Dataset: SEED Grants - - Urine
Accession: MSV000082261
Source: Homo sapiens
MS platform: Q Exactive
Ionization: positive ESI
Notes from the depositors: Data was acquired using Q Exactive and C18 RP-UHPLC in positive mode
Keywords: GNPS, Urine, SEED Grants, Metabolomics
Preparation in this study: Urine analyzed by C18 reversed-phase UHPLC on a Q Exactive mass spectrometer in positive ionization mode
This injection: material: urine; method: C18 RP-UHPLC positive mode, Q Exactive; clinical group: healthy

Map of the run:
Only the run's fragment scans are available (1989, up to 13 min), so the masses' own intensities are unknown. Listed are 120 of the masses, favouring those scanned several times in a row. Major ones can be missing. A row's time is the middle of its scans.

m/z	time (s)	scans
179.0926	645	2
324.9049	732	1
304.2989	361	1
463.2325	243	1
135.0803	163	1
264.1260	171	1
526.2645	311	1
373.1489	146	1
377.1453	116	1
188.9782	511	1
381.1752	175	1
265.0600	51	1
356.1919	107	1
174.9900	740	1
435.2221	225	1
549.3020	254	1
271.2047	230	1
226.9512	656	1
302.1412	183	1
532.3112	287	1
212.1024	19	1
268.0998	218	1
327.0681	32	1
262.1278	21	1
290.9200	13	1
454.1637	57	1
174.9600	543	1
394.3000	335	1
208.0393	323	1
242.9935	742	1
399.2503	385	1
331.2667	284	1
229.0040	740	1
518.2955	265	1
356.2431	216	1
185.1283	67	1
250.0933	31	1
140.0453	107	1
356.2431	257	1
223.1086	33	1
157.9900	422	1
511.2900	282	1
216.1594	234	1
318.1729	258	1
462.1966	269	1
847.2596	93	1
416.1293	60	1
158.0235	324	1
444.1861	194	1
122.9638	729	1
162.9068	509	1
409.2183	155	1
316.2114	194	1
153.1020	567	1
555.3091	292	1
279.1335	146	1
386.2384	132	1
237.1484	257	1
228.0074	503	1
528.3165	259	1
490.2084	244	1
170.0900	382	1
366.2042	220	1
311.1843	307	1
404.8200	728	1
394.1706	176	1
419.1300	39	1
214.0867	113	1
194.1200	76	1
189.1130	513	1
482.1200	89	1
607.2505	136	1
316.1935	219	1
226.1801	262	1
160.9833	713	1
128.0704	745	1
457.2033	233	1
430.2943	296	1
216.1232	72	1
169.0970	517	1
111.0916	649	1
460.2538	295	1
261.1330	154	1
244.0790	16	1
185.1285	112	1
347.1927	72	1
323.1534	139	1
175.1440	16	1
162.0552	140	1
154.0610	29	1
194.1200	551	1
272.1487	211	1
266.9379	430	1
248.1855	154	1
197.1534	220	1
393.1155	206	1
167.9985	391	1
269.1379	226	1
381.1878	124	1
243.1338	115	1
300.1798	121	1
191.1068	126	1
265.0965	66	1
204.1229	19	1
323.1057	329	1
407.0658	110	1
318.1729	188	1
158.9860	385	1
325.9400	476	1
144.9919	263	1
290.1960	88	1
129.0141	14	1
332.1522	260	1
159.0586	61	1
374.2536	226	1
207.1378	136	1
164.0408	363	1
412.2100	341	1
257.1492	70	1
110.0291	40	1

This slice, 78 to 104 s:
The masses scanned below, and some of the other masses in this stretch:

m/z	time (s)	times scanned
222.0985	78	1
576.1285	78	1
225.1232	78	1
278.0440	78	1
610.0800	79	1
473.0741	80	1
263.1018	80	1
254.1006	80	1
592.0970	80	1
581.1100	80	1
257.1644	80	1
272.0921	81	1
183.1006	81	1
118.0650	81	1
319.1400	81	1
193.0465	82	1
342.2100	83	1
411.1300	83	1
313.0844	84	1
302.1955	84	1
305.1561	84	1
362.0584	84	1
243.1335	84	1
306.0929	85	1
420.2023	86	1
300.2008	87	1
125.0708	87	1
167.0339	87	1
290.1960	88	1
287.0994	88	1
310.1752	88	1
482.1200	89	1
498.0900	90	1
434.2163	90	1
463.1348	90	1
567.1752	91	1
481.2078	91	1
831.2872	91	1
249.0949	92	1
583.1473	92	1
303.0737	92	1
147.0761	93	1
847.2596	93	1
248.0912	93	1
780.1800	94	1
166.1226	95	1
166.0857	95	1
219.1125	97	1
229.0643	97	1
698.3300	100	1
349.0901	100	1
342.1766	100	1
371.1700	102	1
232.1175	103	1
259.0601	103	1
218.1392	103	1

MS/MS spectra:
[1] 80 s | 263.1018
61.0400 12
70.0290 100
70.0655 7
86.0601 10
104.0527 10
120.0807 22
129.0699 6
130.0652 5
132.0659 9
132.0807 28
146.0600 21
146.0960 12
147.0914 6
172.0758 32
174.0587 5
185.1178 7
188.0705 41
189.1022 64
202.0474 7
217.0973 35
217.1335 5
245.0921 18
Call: Best ion formula, uncertain: C13H15N2O4+. A better scan would help confirm this. Confidence 0.71.
Peak formulas, by exact mass: 70.0290 C3H4NO+; 70.0655 C4H8N+; 86.0601 C4H8NO+; 120.0807 C8H10N+; 129.0699 C10H9+; 130.0652 C9H8N+; 132.0659 C5H10NO3+; 132.0807 C9H10N+; 146.0600 C9H8NO+; 146.0960 C10H12N+; 147.0914 C9H11N2+; 172.0758 C11H10NO+ (loss of C2H5NO3); 188.0705 C11H10NO2+ (loss of C2H5NO2); 189.1022 C11H13N2O+ (loss of C2H2O3); 217.0973 C12H13N2O2+ (loss of CH2O2); 245.0921 C13H13N2O3+ (loss of H2O)
Possible structures for C13H14N2O4 [M+H]+ (probability): O=C(O)CC1NC(=O)C(Cc2ccccc2)NC1=O: 15%; 2-(3-amino-2,5-dioxopyrrolidin-1-yl)-3-phenylpropanoic acid, NC1CC(=O)N(C(Cc2ccccc2)C(=O)O)C1=O: 3%; 6-amino-3-benzyl-1,4-oxazocane-2,5,8-trione, NC1CC(=O)OC(=O)C(Cc2ccccc2)NC1=O: 3%; not listed: 79%

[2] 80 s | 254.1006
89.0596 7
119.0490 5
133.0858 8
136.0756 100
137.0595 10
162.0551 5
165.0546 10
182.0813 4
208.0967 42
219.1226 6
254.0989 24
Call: [M+H]+ of C12H15NO5, probably N-Lactoyl-tyrosine (N-Lac-Tyr), CC(O)C(=O)NC(Cc1ccc(O)cc1)C(=O)O. Confidence 0.85. Likely class: Carboxylic acids and derivatives.
Peak formulas, by exact mass: 89.0596 C4H9O2+; 119.0490 C8H7O+; 133.0858 C6H13O3+; 136.0756 C8H10NO+ tyrosine immonium; 137.0595 C8H9O2+; 162.0551 C9H8NO2+ (loss of C3H8O3); 165.0546 C9H9O3+ (piece *C(Cc1ccc(O)cc1)C(=O)O); 182.0813 C9H12NO3+ (piece *NC(Cc1ccc(O)cc1)C(=O)O); 208.0967 C11H14NO3+ (loss of CH2O2)
Possible structures for C12H15NO5 [M+H]+ (probability): N-Lactoyl-tyrosine (N-Lac-Tyr), CC(O)C(=O)NC(Cc1ccc(O)cc1)C(=O)O: 85%; not listed: 15%

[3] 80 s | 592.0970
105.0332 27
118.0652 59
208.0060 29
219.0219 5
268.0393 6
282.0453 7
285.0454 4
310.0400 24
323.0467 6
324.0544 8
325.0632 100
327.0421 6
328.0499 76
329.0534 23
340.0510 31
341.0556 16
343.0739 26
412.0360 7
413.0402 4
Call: By mass alone: 118.0652 C8H8N+. Formula candidates: C22H26NO16S+, score 0.36.

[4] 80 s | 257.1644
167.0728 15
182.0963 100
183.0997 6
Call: Tentatively N-methyl-2-(1-phenyl-1-pyridin-2-ylethoxy)ethanamine, CNCCOC(C)(c1ccccc1)c1ccccn1 (C16H20N2O, [M+H]+). Confidence 0.51.
Peak formulas, by exact mass: 167.0728 C12H9N+•; 182.0963 C13H12N+ (loss of C3H9NO)
Possible structures for C16H20N2O [M+H]+ (probability): N-methyl-2-(1-phenyl-1-pyridin-2-ylethoxy)ethanamine, CNCCOC(C)(c1ccccc1)c1ccccn1: 51%; CC(OCCCN)(c1ccccc1)c1ccccn1 (in silico): 3%; not listed: 46%

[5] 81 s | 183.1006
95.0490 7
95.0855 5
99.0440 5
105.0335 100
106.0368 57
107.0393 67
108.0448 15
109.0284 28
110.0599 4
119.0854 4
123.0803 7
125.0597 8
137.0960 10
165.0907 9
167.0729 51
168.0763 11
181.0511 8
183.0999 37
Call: Likely formula C10H14O3 ([M+H]+, ion C10H15O3+).

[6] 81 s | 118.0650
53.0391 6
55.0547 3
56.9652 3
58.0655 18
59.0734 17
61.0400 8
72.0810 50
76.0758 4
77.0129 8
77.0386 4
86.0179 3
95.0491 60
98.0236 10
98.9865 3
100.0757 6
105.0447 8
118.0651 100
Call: Best ion formula, uncertain: C8H8N+.

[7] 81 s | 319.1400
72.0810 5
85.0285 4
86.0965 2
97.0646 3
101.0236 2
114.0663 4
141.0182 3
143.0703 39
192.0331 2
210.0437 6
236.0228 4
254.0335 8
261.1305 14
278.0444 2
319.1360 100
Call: By mass alone: 143.0703 C7H11O3+, 141.0182 C6H5O4+, 114.0663 C4H8N3O+, 97.0646 C6H9O+, 85.0285 C4H5O2+, 72.0810 C4H10N+.

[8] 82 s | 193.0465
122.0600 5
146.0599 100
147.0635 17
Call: Best ion formula, uncertain: C8H10NaO4+. Another ion of the same compound would help confirm this. Some main peaks are unassigned, so the spectrum may be mixed.

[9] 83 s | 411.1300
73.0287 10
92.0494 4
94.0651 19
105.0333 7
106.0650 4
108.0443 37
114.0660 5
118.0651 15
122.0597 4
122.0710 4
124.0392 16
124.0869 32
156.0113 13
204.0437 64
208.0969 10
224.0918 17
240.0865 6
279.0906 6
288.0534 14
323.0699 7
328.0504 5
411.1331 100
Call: By mass alone: 124.0869 C6H10N3+, 124.0392 C6H6NO2+, 122.0710 C6H8N3+, 118.0651 C8H8N+, 114.0660 C4H8N3O+, 108.0443 C6H6NO+, 106.0650 C7H8N+, 94.0651 C6H8N+, 92.0494 C6H6N+, 73.0287 C3H5O2+. Formula candidates: C20H19N4O6+, score 0.13.

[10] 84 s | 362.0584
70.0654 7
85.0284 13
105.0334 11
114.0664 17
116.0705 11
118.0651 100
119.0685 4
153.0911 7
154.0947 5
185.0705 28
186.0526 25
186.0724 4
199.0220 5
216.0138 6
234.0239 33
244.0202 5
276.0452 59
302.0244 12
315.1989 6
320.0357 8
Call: By mass alone: 118.0651 C8H8N+, 116.0705 C5H10NO2+, 114.0664 C4H8N3O+, 85.0284 C4H5O2+, 70.0654 C4H8N+.

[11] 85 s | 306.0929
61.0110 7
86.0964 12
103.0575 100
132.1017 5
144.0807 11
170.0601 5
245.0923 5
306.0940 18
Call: By mass alone: 144.0807 C10H10N+, 86.0964 C5H12N+.

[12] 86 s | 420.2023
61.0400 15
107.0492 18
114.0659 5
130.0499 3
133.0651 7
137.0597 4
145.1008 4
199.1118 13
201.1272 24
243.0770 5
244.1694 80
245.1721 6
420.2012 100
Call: [M+H]+ of C22H29NO7; a weak lead is O=C(O)C1OC(Oc2ccc3c(c2)C24CCCCC2C(C3)NCC4)C(O)C(O)C1O or something close to it. Confidence 0.63.
Peak formulas, by exact mass: 107.0492 C7H7O+; 130.0499 C5H8NO3+; 133.0651 C9H9O+; 137.0597 C8H9O2+; 145.1008 C11H13+; 199.1118 C14H15O+; 201.1272 C14H17O+; 244.1694 C16H22NO+; 420.2012 precursor

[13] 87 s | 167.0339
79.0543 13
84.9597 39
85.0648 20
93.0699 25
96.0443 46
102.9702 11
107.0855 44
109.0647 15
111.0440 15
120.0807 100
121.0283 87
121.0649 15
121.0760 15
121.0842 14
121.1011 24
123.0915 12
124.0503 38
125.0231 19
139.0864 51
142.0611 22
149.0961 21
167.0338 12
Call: Neutral losses: C2H2O to 125.0231, CH2O2 to 121.0283. By mass alone: 125.0231 C6H5O3+, 111.0440 C6H7O2+, 79.0543 C6H7+.

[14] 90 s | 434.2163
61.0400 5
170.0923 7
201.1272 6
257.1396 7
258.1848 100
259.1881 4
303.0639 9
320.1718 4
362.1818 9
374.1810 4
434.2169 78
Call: [M+H]+ of C23H31NO7; a weak lead is dextrorphan O-glucuronide, CN1CCC23CCCCC2C1Cc1ccc(OC2OC(C(=O)O)C(O)C(O)C2O)cc13 or something close to it. Confidence 0.64.
Peak formulas, by exact mass: 201.1272 C14H17O+; 258.1848 C17H24NO+; 434.2169 precursor

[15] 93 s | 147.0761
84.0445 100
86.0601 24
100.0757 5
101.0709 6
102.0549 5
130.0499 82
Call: Level 2: Glutamine | C5H10N2O3 | [M+H]+ | C(=O)(O)C(N)CCC(=N)O.
Peak formulas, by exact mass: 84.0445 C4H6NO+ (loss of CH5NO2); 101.0709 C4H9N2O+ (loss of CH2O2); 102.0549 C4H8NO2+ (loss of CH3NO); 130.0499 C5H8NO3+ (loss of NH3)

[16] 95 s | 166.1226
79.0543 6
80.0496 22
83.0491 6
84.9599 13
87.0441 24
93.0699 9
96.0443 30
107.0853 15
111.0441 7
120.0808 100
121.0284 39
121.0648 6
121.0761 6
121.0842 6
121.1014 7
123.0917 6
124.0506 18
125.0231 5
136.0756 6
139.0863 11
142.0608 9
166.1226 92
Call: Ion formula C10H16NO+; adduct and structure open. Confidence 0.99.
Peak formulas, by exact mass: 79.0543 C6H7+ (loss of C4H9NO); 80.0496 C5H6N+ (loss of C5H10O); 83.0491 C5H7O+ (loss of C5H9N); 93.0699 C7H9+ (loss of C3H7NO); 96.0443 C5H6NO+ (loss of C5H10); 107.0853 C8H11+ (loss of C2H5NO); 120.0808 C8H10N+ (loss of C2H6O); 121.0648 C8H9O+ (loss of C2H7N); 121.1014 C9H13+ (loss of CH3NO); 136.0756 C8H10NO+ (loss of C2H6); 166.1226 precursor

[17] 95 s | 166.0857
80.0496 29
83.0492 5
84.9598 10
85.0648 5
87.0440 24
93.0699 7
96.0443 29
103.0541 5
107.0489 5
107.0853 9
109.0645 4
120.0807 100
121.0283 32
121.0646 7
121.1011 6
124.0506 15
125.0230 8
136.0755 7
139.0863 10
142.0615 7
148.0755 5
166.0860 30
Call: Likely formula C9H11NO2 ([M+H]+, ion C9H12NO2+). Confidence 1.00.
Peak formulas, by exact mass: 80.0496 C5H6N+ (loss of C4H6O2); 83.0492 C5H7O+ (loss of C4H5NO); 85.0648 C5H9O+ (loss of C4H3NO); 87.0440 C4H7O2+ (loss of C5H5N); 93.0699 C7H9+ (loss of C2H3NO2); 96.0443 C5H6NO+ (loss of C4H6O); 103.0541 C8H7+ (loss of CH5NO2); 107.0489 C7H7O+ (loss of C2H5NO); 107.0853 C8H11+ (loss of CHNO2); 109.0645 C7H9O+ (loss of C2H3NO); 120.0807 C8H10N+ (loss of CH2O2); 121.0283 C7H5O2+ (loss of C2H7N); 121.0646 C8H9O+ (loss of CH3NO); 136.0755 C8H10NO+ (loss of CH2O); 148.0755 C9H10NO+ (loss of H2O); 166.0860 precursor
Possible structures for C9H11NO2 [M+H]+ (probability): Phenylalanine, NC(Cc1ccccc1)C(=O)O: 27%; not listed: 73%

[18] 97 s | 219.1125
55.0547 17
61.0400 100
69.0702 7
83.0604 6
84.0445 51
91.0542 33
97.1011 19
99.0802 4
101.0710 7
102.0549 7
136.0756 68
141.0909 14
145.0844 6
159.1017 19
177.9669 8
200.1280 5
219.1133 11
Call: Likely formula C12H14N2O2 ([M+H]+, ion C12H15N2O2+). Confidence 0.83.
Peak formulas, by exact mass: 55.0547 C4H7+; 69.0702 C5H9+; 83.0604 C4H7N2+; 84.0445 C4H6NO+; 91.0542 C7H7+; 99.0802 C6H11O+; 101.0710 C4H9N2O+; 102.0549 C4H8NO2+; 136.0756 C8H10NO+ (loss of C4H5NO); 141.0909 C8H13O2+ (loss of C4H2N2); 219.1133 precursor

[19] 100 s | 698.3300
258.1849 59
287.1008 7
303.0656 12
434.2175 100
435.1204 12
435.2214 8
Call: Formula candidates: C34H53NO12P+, score 0.50; C39H49NNaO9+, score 0.23. If C34H53NO12P+: assigned product ions: 435.1204 C21H24O8P+, 434.2175 C23H32NO7+, 303.0656 C19H11O4+, 258.1849 C17H24NO+.

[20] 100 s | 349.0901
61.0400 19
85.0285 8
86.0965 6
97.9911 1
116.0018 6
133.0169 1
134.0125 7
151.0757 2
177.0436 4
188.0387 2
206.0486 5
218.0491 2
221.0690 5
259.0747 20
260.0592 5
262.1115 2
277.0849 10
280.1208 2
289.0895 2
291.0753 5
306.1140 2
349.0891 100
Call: By mass alone: 151.0757 C9H11O2+, 86.0965 C5H12N+, 85.0285 C4H5O2+.

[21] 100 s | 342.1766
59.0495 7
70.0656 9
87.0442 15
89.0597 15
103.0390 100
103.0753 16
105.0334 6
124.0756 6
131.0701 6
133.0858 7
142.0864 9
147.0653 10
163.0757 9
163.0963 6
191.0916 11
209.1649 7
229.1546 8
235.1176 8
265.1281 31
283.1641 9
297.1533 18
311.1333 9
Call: Likely formula C13H24O9 ([M+NH4]+, ion C13H28NO9+). Confidence 0.94.
Peak formulas, by exact mass: 59.0495 C3H7O+; 87.0442 C4H7O2+; 89.0597 C4H9O2+; 103.0390 C4H7O3+; 103.0753 C5H11O2+; 105.0334 C7H5O+; 131.0701 C6H11O3+; 133.0858 C6H13O3+; 147.0653 C6H11O4+; 163.0757 C10H11O2+; 163.0963 C7H15O4+; 191.0916 C8H15O5+; 235.1176 C10H19O6+; 265.1281 C11H21O7+ (loss of C2H7NO2); 297.1533 C12H25O8+ (loss of CH3NO); 311.1333 C12H23O9+ (loss of CH5N)
Possible structures for C13H24O9 [M+NH4]+ (probability): COC(=O)COCCOCCOCCOCCOCC(=O)O: 16%; not listed: 84%

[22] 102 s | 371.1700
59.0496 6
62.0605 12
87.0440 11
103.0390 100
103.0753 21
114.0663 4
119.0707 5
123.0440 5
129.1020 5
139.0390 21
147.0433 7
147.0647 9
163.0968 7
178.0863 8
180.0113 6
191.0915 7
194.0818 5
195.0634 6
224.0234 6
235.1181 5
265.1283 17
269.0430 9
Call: Best ion formula, uncertain: C18H27O8+. Confidence 0.57.
Peak formulas, by exact mass: 59.0496 C3H7O+; 87.0440 C4H7O2+; 103.0390 C4H7O3+; 103.0753 C5H11O2+; 119.0707 C5H11O3+; 123.0440 C7H7O2+; 139.0390 C7H7O3+; 147.0433 C9H7O2+; 147.0647 C6H11O4+; 163.0968 C7H15O4+; 191.0915 C8H15O5+; 235.1181 C10H19O6+; 265.1283 C11H21O7+

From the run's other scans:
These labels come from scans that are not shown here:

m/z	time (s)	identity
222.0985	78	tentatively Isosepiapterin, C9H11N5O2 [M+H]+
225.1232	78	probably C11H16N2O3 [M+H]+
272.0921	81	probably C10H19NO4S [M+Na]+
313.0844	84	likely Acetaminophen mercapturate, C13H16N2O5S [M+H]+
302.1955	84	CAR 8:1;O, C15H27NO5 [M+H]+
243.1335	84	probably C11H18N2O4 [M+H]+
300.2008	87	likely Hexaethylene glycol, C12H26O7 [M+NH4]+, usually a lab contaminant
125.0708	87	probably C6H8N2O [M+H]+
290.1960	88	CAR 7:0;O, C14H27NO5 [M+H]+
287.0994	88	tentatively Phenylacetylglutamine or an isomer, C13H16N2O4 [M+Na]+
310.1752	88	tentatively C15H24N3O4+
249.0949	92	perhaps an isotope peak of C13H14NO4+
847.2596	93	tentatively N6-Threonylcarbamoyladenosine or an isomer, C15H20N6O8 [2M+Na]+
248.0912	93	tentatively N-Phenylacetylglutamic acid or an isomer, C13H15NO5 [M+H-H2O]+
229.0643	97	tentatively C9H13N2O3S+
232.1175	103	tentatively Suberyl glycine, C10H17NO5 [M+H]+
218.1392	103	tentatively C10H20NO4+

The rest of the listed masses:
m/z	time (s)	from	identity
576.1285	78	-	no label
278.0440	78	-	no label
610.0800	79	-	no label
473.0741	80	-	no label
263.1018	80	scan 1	tentatively C13H15N2O4+
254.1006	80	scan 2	likely N-Lactoyl-tyrosine (N-Lac-Tyr), C12H15NO5 [M+H]+
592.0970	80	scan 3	no label
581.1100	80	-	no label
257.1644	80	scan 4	tentatively N-methyl-2-(1-phenyl-1-pyridin-2-ylethoxy)ethanamine, C16H20N2O [M+H]+
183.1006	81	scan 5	probably C10H14O3 [M+H]+
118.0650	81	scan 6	tentatively C8H8N+
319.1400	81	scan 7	no label
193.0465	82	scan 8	tentatively C8H10NaO4+ (the spectrum may be mixed)
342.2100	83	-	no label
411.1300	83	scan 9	no label
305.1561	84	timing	probably [M+Na]+ of the molecule that gives 300.2008 (likely Hexaethylene glycol), usually a lab contaminant
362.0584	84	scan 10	no label
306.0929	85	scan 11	no label
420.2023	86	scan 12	tentatively O=C(O)C1OC(Oc2ccc3c(c2)C24CCCCC2C(C3)NCC4)C(O)C(O)C1O or an isomer, C22H29NO7 [M+H]+
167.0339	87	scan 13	no label
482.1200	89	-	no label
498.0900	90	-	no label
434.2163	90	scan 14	tentatively dextrorphan O-glucuronide or an isomer, C23H31NO7 [M+H]+
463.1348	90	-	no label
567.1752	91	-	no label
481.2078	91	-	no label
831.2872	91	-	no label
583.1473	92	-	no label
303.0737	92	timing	probably [M+K]+ of the molecule that gives 287.0994 (tentatively Phenylacetylglutamine or an isomer)
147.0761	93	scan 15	putatively Glutamine, C5H10N2O3 [M+H]+
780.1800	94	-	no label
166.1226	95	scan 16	C10H16NO+
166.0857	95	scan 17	probably C9H11NO2 [M+H]+
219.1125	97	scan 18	probably C12H14N2O2 [M+H]+
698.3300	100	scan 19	no label
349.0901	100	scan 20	no label
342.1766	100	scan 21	probably C13H24O9 [M+NH4]+
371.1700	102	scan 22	tentatively C18H27O8+
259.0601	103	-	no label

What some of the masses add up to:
- At 87 s, 2 masses probably come from one molecule, likely Hexaethylene glycol (C12H26O7), usually a lab contaminant: 300.2008 [M+NH4]+ and 305.1561 [M+Na]+.
- At 88 s, 2 masses probably come from one molecule, tentatively Phenylacetylglutamine or an isomer (C13H16N2O4): 287.0994 [M+Na]+ and 303.0737 [M+K]+.